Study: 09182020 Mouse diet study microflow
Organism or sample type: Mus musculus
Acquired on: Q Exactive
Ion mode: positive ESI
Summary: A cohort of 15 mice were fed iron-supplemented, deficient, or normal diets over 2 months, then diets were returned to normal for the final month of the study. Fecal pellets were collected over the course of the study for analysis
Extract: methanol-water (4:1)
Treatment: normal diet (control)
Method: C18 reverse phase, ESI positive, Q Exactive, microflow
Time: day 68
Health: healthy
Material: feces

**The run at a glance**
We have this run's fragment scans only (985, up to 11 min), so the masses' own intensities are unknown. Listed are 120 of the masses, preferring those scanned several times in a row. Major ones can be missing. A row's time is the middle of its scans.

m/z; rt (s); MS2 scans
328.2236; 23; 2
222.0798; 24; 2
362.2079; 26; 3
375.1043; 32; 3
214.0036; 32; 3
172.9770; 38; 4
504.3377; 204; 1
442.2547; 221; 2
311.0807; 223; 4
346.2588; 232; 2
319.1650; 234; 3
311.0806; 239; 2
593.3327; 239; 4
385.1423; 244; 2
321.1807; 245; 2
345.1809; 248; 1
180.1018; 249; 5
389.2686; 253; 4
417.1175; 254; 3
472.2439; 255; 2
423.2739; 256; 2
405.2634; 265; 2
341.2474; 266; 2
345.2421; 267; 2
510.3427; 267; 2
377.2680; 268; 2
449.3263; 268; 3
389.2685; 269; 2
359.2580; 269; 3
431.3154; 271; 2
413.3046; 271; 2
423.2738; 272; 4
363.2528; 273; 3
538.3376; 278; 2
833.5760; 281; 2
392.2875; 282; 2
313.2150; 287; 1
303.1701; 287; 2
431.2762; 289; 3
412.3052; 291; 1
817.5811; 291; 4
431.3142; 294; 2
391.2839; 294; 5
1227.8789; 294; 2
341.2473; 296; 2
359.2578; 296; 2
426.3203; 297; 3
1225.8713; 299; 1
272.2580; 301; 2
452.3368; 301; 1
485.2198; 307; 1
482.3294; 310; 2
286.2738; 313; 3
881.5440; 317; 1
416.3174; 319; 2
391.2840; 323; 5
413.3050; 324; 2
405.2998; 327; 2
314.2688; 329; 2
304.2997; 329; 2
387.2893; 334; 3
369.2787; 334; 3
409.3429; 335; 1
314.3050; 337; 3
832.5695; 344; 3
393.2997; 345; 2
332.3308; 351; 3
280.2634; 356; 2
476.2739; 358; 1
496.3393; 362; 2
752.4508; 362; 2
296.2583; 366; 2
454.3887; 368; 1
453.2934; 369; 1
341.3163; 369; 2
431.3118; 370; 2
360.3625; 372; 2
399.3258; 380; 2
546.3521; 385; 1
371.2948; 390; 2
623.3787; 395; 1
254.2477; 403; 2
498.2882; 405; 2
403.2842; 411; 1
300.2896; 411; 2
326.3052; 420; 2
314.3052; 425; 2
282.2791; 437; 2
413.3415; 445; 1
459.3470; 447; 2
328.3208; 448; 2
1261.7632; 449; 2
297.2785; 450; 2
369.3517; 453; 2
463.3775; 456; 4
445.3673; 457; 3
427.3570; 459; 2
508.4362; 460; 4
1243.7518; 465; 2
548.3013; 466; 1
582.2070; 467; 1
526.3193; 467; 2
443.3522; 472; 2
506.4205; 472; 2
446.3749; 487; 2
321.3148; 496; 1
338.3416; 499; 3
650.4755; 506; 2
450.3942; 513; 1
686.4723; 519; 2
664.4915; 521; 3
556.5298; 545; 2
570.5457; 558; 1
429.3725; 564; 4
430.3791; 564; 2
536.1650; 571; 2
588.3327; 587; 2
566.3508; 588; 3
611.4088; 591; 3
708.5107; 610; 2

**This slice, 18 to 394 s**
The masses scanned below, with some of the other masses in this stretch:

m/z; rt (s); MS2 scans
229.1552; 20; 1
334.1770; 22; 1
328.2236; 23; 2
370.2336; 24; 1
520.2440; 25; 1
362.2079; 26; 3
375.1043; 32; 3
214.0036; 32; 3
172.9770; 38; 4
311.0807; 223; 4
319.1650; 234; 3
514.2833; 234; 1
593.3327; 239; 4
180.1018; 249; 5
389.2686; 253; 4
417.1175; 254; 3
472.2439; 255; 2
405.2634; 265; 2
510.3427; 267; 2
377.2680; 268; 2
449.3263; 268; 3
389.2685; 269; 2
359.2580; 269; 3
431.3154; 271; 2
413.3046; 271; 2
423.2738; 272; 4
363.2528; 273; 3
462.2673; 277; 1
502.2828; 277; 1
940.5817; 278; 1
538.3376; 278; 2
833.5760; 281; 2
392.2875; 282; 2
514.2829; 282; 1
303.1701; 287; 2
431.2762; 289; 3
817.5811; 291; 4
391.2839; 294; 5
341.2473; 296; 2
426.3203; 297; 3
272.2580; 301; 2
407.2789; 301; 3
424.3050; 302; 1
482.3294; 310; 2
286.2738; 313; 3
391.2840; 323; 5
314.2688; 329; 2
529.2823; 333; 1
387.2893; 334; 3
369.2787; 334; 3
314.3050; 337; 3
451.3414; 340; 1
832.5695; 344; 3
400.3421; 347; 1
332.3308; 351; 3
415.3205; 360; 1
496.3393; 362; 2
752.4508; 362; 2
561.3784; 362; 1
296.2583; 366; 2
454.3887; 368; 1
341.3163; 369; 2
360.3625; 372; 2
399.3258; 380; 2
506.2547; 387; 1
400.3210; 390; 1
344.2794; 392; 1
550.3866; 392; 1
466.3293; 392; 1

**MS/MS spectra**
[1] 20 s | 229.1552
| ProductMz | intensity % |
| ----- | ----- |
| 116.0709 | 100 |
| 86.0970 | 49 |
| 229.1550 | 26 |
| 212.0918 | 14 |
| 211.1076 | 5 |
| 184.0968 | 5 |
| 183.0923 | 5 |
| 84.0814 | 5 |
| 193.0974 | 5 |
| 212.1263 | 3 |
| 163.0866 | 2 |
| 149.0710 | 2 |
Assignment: Likely formula C11H20N2O3 ([M+H]+, ion C11H21N2O3+). (p = 0.97). Likely class: Carboxylic acids and derivatives.
Possible structures for C11H20N2O3 [M+H]+ (probability):
- H-Ile-Pro-OH, CCC(C)C(N)C(=O)N1CCCC1C(=O)O: 0.18
- Leucylproline, CC(C)CC(N)C(=O)N1CCCC1C(=O)O: 0.14
- something else: 0.68
Annotated peaks:
- 84.0814 C5H10N+
- 86.0970 C5H12N+
- 116.0709 C5H10NO2+
- 184.0968 C9H14NO3+ (loss of C2H7N)
- 229.1550 C11H21N2O3+ (precursor)

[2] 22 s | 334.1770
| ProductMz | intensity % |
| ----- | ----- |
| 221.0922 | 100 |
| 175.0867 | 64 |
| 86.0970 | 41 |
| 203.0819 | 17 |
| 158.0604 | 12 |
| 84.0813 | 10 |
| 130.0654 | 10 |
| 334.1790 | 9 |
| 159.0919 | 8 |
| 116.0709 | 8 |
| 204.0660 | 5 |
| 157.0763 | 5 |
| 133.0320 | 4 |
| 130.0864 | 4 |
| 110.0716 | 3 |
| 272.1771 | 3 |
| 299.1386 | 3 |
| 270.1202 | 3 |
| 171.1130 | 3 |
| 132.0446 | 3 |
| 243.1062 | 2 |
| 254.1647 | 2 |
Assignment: Likely formula C17H23N3O4 ([M+H]+, ion C17H24N3O4+). (p = 0.94).
Possible structures for C17H23N3O4 [M+H]+ (probability):
- CC(C)CC(N)C(=O)NC(CC1C(=O)Nc2ccccc21)C(=O)O (in silico): 0.11
- something else: 0.89
Annotated peaks:
- 84.0813 C5H10N+
- 86.0970 C5H12N+
- 116.0709 C5H10NO2+
- 130.0654 C9H8N+
- 130.0864 C6H12NO2+
- 157.0763 C10H9N2+
- 158.0604 C10H8NO+
- 159.0919 C10H11N2+
- 175.0867 C10H11N2O+
- 203.0819 C11H11N2O2+
- 204.0660 C11H10NO3+
- 221.0922 C11H13N2O3+
- 334.1790 C17H24N3O4+ (precursor)

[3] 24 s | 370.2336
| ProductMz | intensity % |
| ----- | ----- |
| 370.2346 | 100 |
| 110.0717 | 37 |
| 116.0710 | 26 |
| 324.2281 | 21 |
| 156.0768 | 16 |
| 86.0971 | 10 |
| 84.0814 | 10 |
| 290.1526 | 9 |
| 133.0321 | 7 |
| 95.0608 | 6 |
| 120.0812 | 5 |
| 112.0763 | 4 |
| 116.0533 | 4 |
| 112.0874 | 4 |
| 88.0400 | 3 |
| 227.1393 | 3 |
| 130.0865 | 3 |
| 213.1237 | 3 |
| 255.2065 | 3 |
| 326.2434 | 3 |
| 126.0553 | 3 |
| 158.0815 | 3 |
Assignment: Formula C18H31N3O5 ([M+H]+), rings plus double bonds: 5. No structure assigned.
Annotated peaks:
- 84.0814 C5H10N+
- 86.0971 C5H12N+
- 88.0400 C3H6NO2+
- 95.0608 C5H7N2+
- 110.0717 C5H8N3+
- 112.0874 C5H10N3+
- 116.0710 C5H10NO2+
- 120.0812 C8H10N+
- 126.0553 C6H8NO2+
- 130.0865 C6H12NO2+
- 156.0768 C6H10N3O2+
- 213.1237 C10H17N2O3+
- 227.1393 C11H19N2O3+
- 255.2065 C14H27N2O2+
- 290.1526 C17H22O4+•
- 324.2281 C17H30N3O3+ (loss of CH2O2)
- 326.2434 C17H32N3O3+ (loss of CO2)
- 370.2346 C18H32N3O5+ (precursor)

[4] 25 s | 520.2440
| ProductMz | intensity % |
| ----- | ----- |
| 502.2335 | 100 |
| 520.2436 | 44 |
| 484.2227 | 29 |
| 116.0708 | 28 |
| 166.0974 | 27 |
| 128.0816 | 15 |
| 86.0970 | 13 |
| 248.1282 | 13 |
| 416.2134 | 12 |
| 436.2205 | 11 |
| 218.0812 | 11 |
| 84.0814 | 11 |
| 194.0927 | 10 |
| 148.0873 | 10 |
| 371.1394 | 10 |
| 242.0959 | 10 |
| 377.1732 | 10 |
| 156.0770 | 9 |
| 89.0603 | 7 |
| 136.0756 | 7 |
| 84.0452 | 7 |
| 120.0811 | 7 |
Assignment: Ion C29H34N3O6+; neutral C29H33N3O6, RDBE 15; structure open.
Annotated peaks:
- 84.0452 C4H6NO+
- 84.0814 C5H10N+
- 86.0970 C5H12N+
- 116.0708 C5H10NO2+
- 120.0811 C8H10N+
- 128.0816 C5H10N3O+
- 136.0756 C8H10NO+
- 148.0873 C8H10N3+
- 156.0770 C6H10N3O2+
- 166.0974 C8H12N3O+
- 194.0927 C9H12N3O2+
- 218.0812 C12H12NO3+
- 242.0959 C18H12N+
- 248.1282 C14H18NO3+
- 371.1394 C23H19N2O3+
- 484.2227 C29H30N3O4+ (loss of 2 H2O)
- 502.2335 C29H32N3O5+ (loss of H2O)
- 520.2436 C29H34N3O6+ (precursor)

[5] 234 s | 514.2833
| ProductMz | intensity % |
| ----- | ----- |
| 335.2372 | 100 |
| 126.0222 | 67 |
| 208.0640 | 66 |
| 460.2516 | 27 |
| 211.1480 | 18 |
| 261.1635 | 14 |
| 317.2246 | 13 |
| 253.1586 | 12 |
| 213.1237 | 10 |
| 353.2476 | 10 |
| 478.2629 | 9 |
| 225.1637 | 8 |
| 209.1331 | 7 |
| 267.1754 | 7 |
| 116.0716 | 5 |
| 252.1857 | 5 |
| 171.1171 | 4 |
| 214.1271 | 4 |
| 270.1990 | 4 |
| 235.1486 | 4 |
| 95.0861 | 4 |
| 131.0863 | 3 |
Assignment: [M+H]+ of C26H43NO7S; a weak lead is 7-oxo-taurodeoxycholate, CC(CCC(=O)NCCS(=O)(=O)O)C1CCC2C3C(=O)CC4CC(O)CCC4(C)C3CC(O)C12C or something close to it. (p = 0.52). Likely class: Steroids and steroid derivatives.
Possible structures for C26H43NO7S [M+H]+ (probability):
- 7-oxo-taurodeoxycholate, CC(CCC(=O)NCCS(=O)(=O)O)C1CCC2C3C(=O)CC4CC(O)CCC4(C)C3CC(O)C12C: 0.32
- something else: 0.68
Annotated peaks:
- 116.0716 C5H10NO2+
- 126.0222 C2H8NO3S+
- 171.1171 C13H15+
- 208.0640 C7H14NO4S+
- 209.1331 C16H17+
- 211.1480 C16H19+
- 225.1637 C17H21+
- 235.1486 C18H19+
- 253.1586 C18H21O+
- 261.1635 C20H21+
- 267.1754 C19H23O+
- 335.2372 C24H31O+
- 353.2476 C24H33O2+
- 460.2516 C26H38NO4S+ (loss of 3 H2O)
- 478.2629 C26H40NO5S+ (loss of 2 H2O)

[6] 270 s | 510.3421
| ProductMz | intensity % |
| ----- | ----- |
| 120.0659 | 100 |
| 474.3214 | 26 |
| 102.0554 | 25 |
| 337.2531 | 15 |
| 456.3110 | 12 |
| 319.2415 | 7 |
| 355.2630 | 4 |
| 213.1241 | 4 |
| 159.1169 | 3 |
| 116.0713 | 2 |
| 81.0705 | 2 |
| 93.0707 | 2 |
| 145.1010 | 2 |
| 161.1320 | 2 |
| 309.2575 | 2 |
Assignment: Likely formula C28H47NO7 ([M+H]+, ion C28H48NO7+). (p = 0.95). Likely class: Steroids and steroid derivatives.
Possible structures for C28H47NO7 [M+H]+ (probability):
- Thr-bMCA, CC(O)C(NC(=O)CCC(C)C1CCC2C3C(O)C(O)C4CC(O)CCC4(C)C3CCC12C)C(=O)O (in silico): 0.04
- Thr-CA, CC(O)C(NC(=O)CCC(C)C1CCC2C3C(O)CC4CC(O)CCC4(C)C3CC(O)C12C)C(=O)O: 0.03
- CC(CCC(=O)NC(CCO)C(=O)O)C1CCC2C3C(O)C(O)C4CC(O)CCC4(C)C3CCC12C (in silico): 0.03
- something else: 0.90
Annotated peaks:
- 102.0554 C4H8NO2+
- 120.0659 C4H10NO3+
- 456.3110 C28H42NO4+ (loss of 3 H2O)
- 474.3214 C28H44NO5+ (loss of 2 H2O)

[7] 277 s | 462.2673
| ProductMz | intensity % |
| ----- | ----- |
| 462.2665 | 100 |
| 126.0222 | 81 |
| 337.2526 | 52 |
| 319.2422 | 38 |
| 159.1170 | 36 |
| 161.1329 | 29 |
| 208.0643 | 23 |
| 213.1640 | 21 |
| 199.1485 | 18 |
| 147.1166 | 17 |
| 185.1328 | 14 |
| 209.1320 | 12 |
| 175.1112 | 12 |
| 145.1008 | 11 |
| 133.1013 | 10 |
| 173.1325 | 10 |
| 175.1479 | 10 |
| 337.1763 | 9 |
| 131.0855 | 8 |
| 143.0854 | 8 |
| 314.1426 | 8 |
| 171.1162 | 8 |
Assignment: Level 3: related to the [M+H-2H2O]+ ion of taurohyocholic acid, CC(CCC(=O)NCCS(=O)(=O)O)C1CCC2C3C(O)C(O)C4CC(O)CCC4(C)C3CCC12C, with -H2O (-18.0106 Da). Ion formula C26H40NO4S+. The scaffold is a hypothesis.
Annotated peaks:
- 126.0222 C2H8NO3S+
- 133.1013 C10H13+
- 145.1008 C11H13+
- 147.1166 C11H15+
- 159.1170 C12H15+
- 161.1329 C12H17+
- 173.1325 C13H17+
- 175.1112 C12H15O+
- 175.1479 C13H19+
- 185.1328 C14H17+
- 199.1485 C15H19+
- 208.0643 C7H14NO4S+
- 209.1320 C16H17+
- 213.1640 C16H21+
- 319.2422 C24H31+
- 337.2526 C24H33O+
- 462.2665 C26H40NO4S+ (precursor)

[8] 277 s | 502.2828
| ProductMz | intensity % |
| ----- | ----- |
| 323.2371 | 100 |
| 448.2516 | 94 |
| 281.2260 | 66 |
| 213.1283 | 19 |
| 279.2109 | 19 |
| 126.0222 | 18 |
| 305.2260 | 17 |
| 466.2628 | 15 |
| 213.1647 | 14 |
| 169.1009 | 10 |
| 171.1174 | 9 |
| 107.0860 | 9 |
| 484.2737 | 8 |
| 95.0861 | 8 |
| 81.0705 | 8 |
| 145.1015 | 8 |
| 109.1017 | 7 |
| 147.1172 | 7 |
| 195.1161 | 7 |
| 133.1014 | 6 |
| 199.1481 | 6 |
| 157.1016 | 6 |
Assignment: Level 3: C25H43NO7S | [M+H]+ | C(CS(=O)(=O)O)NC(=O)CC(C)C1CCC2C3C(O)CC4CC(O)CCC4(C)C3CC(O)C12C or isomer.
Annotated peaks:
- 126.0222 C2H8NO3S+
- 133.1014 C10H13+
- 145.1015 C11H13+
- 147.1172 C11H15+
- 157.1016 C12H13+
- 169.1009 C13H13+
- 171.1174 C13H15+
- 199.1481 C15H19+
- 213.1283 C15H17O+
- 213.1647 C16H21+
- 305.2260 C23H29+
- 323.2371 C23H31O+
- 448.2516 C25H38NO4S+ (loss of 3 H2O)
- 466.2628 C25H40NO5S+ (loss of 2 H2O)

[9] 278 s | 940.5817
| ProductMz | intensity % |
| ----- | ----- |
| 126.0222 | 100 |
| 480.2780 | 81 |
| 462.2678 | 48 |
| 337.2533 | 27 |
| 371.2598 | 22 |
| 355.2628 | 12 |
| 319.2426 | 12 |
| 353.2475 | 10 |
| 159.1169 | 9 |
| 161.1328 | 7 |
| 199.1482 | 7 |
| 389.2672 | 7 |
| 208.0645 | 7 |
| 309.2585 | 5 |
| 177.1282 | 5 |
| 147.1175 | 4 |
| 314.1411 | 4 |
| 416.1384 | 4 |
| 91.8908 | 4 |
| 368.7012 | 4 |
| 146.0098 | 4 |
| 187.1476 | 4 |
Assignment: By mass alone: 161.1328 C12H17+, 159.1169 C12H15+.

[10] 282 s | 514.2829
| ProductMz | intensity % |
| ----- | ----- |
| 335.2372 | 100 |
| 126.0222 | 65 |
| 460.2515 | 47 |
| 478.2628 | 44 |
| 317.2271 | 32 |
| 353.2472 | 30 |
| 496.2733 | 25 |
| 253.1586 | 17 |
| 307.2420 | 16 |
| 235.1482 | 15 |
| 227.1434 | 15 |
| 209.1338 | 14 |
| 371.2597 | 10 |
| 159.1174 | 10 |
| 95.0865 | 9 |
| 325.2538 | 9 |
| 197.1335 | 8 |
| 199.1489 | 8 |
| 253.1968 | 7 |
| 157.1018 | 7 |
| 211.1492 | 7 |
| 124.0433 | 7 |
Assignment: Likely formula C26H43NO7S ([M+H]+, ion C26H44NO7S+). (p = 0.94). Likely class: Steroids and steroid derivatives.
Possible structures for C26H43NO7S [M+H]+ (probability):
- 7-oxo-taurodeoxycholate, CC(CCC(=O)NCCS(=O)(=O)O)C1CCC2C3C(=O)CC4CC(O)CCC4(C)C3CC(O)C12C: 0.52
- something else: 0.48
Annotated peaks:
- 95.0865 C7H11+
- 124.0433 C3H10NO2S+
- 126.0222 C2H8NO3S+
- 157.1018 C12H13+
- 159.1174 C12H15+
- 197.1335 C15H17+
- 199.1489 C15H19+
- 209.1338 C16H17+
- 211.1492 C16H19+
- 227.1434 C16H19O+
- 235.1482 C18H19+
- 253.1586 C18H21O+
- 307.2420 C23H31+
- 317.2271 C24H29+
- 325.2538 C23H33O+
- 335.2372 C24H31O+
- 353.2472 C24H33O2+
- 371.2597 C24H35O3+
- 460.2515 C26H38NO4S+ (loss of 3 H2O)
- 478.2628 C26H40NO5S+ (loss of 2 H2O)
- 496.2733 C26H42NO6S+ (loss of H2O)

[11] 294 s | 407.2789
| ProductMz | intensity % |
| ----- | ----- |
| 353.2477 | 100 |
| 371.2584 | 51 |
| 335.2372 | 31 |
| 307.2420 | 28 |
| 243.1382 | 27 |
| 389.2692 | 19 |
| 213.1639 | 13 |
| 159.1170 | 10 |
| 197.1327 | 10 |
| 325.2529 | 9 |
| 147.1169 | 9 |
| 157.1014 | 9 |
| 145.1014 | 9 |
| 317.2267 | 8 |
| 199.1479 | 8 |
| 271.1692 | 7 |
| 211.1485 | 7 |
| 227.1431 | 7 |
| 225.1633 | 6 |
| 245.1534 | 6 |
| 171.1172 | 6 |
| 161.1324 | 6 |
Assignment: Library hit: 3-alpha-7-beta-12-keto; C24H38O5; [M+H]+; CC(CCC(=O)O)C1CCC2C3C(O)CC4CC(O)CCC4(C)C3CC(=O)C12C.
Annotated peaks:
- 145.1014 C11H13+
- 147.1169 C11H15+
- 157.1014 C12H13+
- 159.1170 C12H15+
- 161.1324 C12H17+
- 171.1172 C13H15+
- 197.1327 C15H17+
- 199.1479 C15H19+
- 211.1485 C16H19+
- 213.1639 C16H21+
- 245.1534 C16H21O2+
- 307.2420 C23H31+
- 317.2267 C24H29+
- 325.2529 C23H33O+
- 335.2372 C24H31O+
- 353.2477 C24H33O2+ (loss of 3 H2O)
- 371.2584 C24H35O3+ (loss of 2 H2O)
- 389.2692 C24H37O4+ (loss of H2O)

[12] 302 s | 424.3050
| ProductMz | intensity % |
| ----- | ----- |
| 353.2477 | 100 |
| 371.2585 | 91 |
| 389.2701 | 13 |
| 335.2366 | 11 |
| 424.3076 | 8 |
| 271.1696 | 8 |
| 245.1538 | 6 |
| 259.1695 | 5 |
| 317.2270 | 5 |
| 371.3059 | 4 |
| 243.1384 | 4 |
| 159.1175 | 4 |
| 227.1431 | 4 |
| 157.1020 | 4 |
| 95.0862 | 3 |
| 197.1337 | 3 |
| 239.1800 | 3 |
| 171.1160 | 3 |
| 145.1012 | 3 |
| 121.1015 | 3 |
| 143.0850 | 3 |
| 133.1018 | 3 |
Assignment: Comes out with scan 11, and the two masses fit one molecule, C24H38O5, as [M+H]+ there and [M+NH4]+ here. The ion is then C24H42NO5+.
Annotated peaks:
- 159.1175 C12H15+
- 335.2366 C24H31O+
- 353.2477 C24H33O2+
- 371.2585 C24H35O3+ (loss of 2 H2O + NH3)
- 389.2701 C24H37O4+ (loss of H2O + NH3)
- 424.3076 C24H42NO5+ (precursor)

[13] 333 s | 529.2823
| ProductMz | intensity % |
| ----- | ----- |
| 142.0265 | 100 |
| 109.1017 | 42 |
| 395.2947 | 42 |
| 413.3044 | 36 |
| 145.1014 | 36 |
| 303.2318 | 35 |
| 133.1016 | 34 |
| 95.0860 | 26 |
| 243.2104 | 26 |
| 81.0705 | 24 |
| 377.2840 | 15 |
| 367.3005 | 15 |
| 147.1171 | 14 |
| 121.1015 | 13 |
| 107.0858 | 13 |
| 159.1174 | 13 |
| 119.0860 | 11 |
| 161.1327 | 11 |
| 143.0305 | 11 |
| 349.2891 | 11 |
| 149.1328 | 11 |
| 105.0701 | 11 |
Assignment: By mass alone: 161.1327 C12H17+, 159.1174 C12H15+, 149.1328 C11H17+, 147.1171 C11H15+, 145.1014 C11H13+, 133.1016 C10H13+, 119.0860 C9H11+, 109.1017 C8H13+, 107.0858 C8H11+, 105.0701 C8H9+, 95.0860 C7H11+, 81.0705 C6H9+.

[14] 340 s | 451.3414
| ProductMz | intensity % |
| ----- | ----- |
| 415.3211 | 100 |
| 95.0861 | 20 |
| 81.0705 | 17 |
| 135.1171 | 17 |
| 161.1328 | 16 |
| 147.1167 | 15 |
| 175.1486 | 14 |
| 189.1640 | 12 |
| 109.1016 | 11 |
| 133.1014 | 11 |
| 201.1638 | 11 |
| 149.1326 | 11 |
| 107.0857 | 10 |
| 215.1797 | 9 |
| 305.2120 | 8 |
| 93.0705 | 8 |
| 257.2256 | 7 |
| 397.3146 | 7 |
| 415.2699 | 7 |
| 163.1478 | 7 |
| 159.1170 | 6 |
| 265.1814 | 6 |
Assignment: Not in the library, but it fragments like ChenoDeoxyCholic acid (CC(CCC(=O)O)C1CCC2C3C(O)CC4CC(O)CCC4(C)C3CCC12C) offset by +58.0419 = +C3H6O. Formula C27H46O5, [M+H]+. Treat the relationship as a lead only.
Annotated peaks:
- 81.0705 C6H9+
- 93.0705 C7H9+
- 95.0861 C7H11+
- 107.0857 C8H11+
- 109.1016 C8H13+
- 133.1014 C10H13+
- 135.1171 C10H15+
- 147.1167 C11H15+
- 149.1326 C11H17+
- 159.1170 C12H15+
- 161.1328 C12H17+
- 163.1478 C12H19+
- 175.1486 C13H19+
- 189.1640 C14H21+
- 201.1638 C15H21+
- 215.1797 C16H23+
- 305.2120 C19H29O3+
- 415.3211 C27H43O3+ (loss of 2 H2O)

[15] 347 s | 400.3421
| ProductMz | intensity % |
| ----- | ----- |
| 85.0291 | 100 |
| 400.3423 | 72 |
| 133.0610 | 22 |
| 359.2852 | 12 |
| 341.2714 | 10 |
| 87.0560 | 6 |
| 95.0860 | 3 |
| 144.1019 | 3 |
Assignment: Lipid: CAR 16:0 (C23H45NO4, [M+H]+).
Annotated peaks:
- 85.0291 C4H5O2+
- 400.3423 C23H46NO4+ (precursor)

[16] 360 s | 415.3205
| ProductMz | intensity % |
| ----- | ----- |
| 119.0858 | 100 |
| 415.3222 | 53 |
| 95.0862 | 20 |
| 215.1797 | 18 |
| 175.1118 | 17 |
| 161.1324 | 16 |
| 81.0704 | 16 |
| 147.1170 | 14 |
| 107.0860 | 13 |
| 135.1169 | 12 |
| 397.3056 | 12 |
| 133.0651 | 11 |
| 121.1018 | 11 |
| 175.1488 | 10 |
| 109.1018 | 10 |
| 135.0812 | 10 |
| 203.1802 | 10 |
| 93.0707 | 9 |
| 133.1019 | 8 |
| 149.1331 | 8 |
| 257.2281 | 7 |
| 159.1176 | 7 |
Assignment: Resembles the [M+H-2H2O]+ spectrum of ChenoDeoxyCholic acid (CC(CCC(=O)O)C1CCC2C3C(O)CC4CC(O)CCC4(C)C3CCC12C, m/z 357.2788); the precursor differs by +C3H6O. That gives C27H43O3+. The link is tentative.
Annotated peaks:
- 81.0704 C6H9+
- 93.0707 C7H9+
- 95.0862 C7H11+
- 107.0860 C8H11+
- 109.1018 C8H13+
- 119.0858 C9H11+
- 133.1019 C10H13+
- 135.1169 C10H15+
- 147.1170 C11H15+
- 149.1331 C11H17+
- 159.1176 C12H15+
- 161.1324 C12H17+
- 175.1488 C13H19+
- 203.1802 C15H23+
- 215.1797 C16H23+
- 415.3222 C27H43O3+ (precursor)

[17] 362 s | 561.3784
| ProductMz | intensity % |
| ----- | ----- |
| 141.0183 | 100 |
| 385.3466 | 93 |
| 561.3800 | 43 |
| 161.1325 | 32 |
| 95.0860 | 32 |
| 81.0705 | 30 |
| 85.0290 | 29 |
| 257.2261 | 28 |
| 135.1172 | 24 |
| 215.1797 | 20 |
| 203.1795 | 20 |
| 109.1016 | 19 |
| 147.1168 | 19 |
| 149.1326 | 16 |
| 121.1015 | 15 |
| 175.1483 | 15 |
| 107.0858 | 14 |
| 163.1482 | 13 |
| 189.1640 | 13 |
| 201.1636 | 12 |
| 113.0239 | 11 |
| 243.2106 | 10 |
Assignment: Ion formula probably C33H53O7+. (p = 0.53).
Annotated peaks:
- 81.0705 C6H9+
- 85.0290 C4H5O2+
- 95.0860 C7H11+
- 107.0858 C8H11+
- 109.1016 C8H13+
- 113.0239 C5H5O3+
- 135.1172 C10H15+
- 141.0183 C6H5O4+
- 147.1168 C11H15+
- 149.1326 C11H17+
- 161.1325 C12H17+
- 163.1482 C12H19+
- 175.1483 C13H19+
- 189.1640 C14H21+
- 201.1636 C15H21+
- 203.1795 C15H23+
- 215.1797 C16H23+
- 243.2106 C18H27+
- 257.2261 C19H29+
- 385.3466 C27H45O+
- 561.3800 C33H53O7+ (precursor)

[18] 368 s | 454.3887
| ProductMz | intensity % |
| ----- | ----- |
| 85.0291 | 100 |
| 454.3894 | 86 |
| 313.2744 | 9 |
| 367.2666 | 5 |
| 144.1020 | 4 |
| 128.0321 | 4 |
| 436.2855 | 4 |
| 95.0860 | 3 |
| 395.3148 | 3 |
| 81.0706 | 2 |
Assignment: Fragments are those of a acylcarnitine. Mass fits CAR 20:1, C27H51NO4, as [M+H]+.
Annotated peaks:
- 85.0291 C4H5O2+
- 313.2744 C19H37O3+
- 454.3894 C27H52NO4+ (precursor)

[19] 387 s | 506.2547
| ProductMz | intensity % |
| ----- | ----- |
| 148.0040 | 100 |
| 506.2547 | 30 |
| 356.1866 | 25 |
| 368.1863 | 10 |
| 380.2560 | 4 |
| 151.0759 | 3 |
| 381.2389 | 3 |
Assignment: Likely formula C25H41NO6S ([M+Na]+, ion C25H41NNaO6S+). (p = 0.99).
Possible structures for C25H41NO6S [M+Na]+ (probability):
- Cc1c(O)cc2c(c1C)OC(C)(CCCC(C)CCCC(C)C(=O)NCCS(=O)(=O)O)CC2 (in silico): 0.17
- something else: 0.83
Annotated peaks:
- 356.1866 C16H31NNaO4S+
- 368.1863 C17H31NNaO4S+
- 380.2560 C23H35NNaO2+
- 506.2547 C25H41NNaO6S+ (precursor)

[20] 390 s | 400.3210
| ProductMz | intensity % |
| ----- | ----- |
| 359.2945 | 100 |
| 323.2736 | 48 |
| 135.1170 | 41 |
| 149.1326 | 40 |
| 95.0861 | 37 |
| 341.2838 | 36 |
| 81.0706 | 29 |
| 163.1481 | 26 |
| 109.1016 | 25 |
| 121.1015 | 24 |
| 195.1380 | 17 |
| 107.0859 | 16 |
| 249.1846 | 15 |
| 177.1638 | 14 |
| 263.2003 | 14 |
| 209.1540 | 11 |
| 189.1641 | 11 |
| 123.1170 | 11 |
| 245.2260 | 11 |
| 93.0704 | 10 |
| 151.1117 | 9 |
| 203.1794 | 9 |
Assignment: The ion is C26H42NO2+. (p = 0.97). Likely class: Steroids and steroid derivatives.
Annotated peaks:
- 81.0706 C6H9+
- 93.0704 C7H9+
- 95.0861 C7H11+
- 107.0859 C8H11+
- 109.1016 C8H13+
- 123.1170 C9H15+
- 135.1170 C10H15+
- 149.1326 C11H17+
- 151.1117 C10H15O+
- 163.1481 C12H19+
- 177.1638 C13H21+
- 189.1641 C14H21+
- 195.1380 C12H19O2+
- 203.1794 C15H23+
- 209.1540 C13H21O2+
- 245.2260 C18H29+
- 249.1846 C16H25O2+
- 263.2003 C17H27O2+
- 323.2736 C24H35+ (loss of C2H7NO2)
- 341.2838 C24H37O+ (loss of C2H5NO)
- 359.2945 C24H39O2+ (loss of C2H3N)

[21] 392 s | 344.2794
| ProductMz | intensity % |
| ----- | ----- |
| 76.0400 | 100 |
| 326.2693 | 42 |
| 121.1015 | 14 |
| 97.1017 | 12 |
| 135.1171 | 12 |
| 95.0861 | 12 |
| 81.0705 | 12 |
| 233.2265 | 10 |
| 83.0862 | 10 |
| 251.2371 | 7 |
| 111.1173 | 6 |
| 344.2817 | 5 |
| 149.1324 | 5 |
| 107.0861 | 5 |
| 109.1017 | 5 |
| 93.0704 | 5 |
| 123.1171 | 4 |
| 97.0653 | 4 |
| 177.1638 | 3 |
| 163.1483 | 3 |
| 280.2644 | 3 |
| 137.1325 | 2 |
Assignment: The ion is C19H38NO4+. (p = 1.00).
Annotated peaks:
- 76.0400 C2H6NO2+
- 81.0705 C6H9+
- 83.0862 C6H11+
- 93.0704 C7H9+
- 95.0861 C7H11+
- 97.1017 C7H13+
- 107.0861 C8H11+
- 109.1017 C8H13+
- 111.1173 C8H15+
- 123.1171 C9H15+
- 135.1171 C10H15+
- 149.1324 C11H17+
- 233.2265 C17H29+
- 251.2371 C17H31O+ (loss of C2H7NO3)
- 326.2693 C19H36NO3+ (loss of H2O)
- 344.2817 C19H38NO4+ (precursor)

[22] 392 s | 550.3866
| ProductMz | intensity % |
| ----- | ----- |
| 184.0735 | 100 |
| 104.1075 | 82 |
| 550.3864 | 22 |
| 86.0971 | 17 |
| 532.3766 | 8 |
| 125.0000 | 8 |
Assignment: lysophosphatidylcholine; LPC 20:1; C28H56NO7P; [M+H]+.
Annotated peaks:
- 86.0971 C5H12N+
- 104.1075 C5H14NO+
- 125.0000 C2H6O4P+
- 184.0735 C5H15NO4P+
- 532.3766 C28H55NO6P+ (loss of H2O)
- 550.3864 C28H57NO7P+ (precursor)

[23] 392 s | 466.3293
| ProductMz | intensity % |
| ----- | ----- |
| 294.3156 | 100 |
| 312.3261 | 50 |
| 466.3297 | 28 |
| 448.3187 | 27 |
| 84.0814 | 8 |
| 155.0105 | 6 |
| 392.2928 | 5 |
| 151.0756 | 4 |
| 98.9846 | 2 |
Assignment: Likely formula C23H48NO6P ([M+H]+, ion C23H49NO6P+). (p = 0.97).
Annotated peaks:
- 84.0814 C5H10N+
- 155.0105 C3H8O5P+
- 294.3156 C20H40N+
- 312.3261 C20H42NO+
- 392.2928 C20H43NO4P+ (loss of C3H6O2)
- 448.3187 C23H47NO5P+ (loss of H2O)
- 466.3297 C23H49NO6P+ (precursor)

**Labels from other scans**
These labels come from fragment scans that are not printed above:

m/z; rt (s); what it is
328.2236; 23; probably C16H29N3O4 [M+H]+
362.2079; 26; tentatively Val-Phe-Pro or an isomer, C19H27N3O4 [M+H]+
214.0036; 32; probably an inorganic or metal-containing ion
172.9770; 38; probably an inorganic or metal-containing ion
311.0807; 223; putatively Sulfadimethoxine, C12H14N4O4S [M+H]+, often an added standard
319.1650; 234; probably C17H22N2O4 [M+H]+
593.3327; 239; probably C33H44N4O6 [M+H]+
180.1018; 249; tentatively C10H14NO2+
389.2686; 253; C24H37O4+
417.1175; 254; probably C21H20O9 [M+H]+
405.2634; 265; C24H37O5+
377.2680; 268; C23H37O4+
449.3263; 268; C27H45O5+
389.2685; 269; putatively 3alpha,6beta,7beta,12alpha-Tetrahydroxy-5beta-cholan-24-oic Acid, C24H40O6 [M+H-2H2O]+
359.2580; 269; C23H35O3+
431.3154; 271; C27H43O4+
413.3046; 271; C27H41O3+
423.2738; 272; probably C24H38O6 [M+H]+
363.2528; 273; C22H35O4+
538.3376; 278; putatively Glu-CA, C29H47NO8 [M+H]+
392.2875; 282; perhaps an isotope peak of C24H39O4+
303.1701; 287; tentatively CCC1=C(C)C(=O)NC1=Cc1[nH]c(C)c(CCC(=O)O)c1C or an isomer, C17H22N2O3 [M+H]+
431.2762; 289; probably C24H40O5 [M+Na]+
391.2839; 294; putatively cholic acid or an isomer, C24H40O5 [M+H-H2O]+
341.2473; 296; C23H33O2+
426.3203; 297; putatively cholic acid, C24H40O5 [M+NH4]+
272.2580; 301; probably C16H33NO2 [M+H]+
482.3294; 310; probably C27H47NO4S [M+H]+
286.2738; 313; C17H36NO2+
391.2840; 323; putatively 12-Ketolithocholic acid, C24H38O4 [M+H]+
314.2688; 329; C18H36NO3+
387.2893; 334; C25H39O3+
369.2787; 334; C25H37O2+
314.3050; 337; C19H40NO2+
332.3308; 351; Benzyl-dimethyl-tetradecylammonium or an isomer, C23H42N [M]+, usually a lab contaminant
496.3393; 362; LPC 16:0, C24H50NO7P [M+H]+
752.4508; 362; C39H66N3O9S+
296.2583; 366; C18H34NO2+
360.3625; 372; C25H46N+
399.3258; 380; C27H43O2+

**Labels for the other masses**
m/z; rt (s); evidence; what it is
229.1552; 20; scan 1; probably C11H20N2O3 [M+H]+
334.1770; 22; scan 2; probably C17H23N3O4 [M+H]+
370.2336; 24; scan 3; probably C18H31N3O5 [M+H]+
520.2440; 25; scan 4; C29H34N3O6+
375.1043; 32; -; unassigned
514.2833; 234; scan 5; tentatively 7-oxo-taurodeoxycholate or an isomer, C26H43NO7S [M+H]+
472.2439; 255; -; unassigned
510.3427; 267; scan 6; probably C28H47NO7 [M+H]+
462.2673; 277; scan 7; C26H40NO4S+
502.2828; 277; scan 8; tentatively CC(CC(=O)NCCS(=O)(=O)O)C1CCC2C3C(O)CC4CC(O)CCC4(C)C3CC(O)C12C or an isomer, C25H43NO7S [M+H]+
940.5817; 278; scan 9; unassigned
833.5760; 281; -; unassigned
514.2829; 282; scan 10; probably C26H43NO7S [M+H]+
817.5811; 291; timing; probably [2M+H]+ of the molecule that gives 391.2839 (putatively cholic acid or an isomer)
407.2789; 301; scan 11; putatively 3-alpha-7-beta-12-keto, C24H38O5 [M+H]+
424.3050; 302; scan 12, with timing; probably [M+NH4]+ of the molecule that gives 407.2789 (putatively 3-alpha-7-beta-12-keto)
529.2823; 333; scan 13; unassigned
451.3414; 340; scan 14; probably C27H46O5 [M+H]+
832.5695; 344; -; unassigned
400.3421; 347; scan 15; CAR 16:0, C23H45NO4 [M+H]+
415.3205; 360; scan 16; C27H43O3+
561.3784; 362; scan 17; tentatively C33H53O7+
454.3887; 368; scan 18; CAR 20:1, C27H51NO4 [M+H]+
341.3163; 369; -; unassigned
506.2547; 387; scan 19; probably C25H41NO6S [M+Na]+
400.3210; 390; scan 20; C26H42NO2+
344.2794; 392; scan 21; C19H38NO4+
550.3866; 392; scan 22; LPC 20:1, C28H56NO7P [M+H]+
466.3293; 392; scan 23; probably C23H48NO6P [M+H]+

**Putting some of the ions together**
- At 294 s, 2 masses probably come from one molecule, putatively cholic acid or an isomer (C24H40O5): 391.2839 [M+H-H2O]+ and 817.5811 [2M+H]+.
- At 301 s, 2 masses probably come from one molecule, putatively 3-alpha-7-beta-12-keto (C24H38O5): 407.2789 [M+H]+ and 424.3050 [M+NH4]+.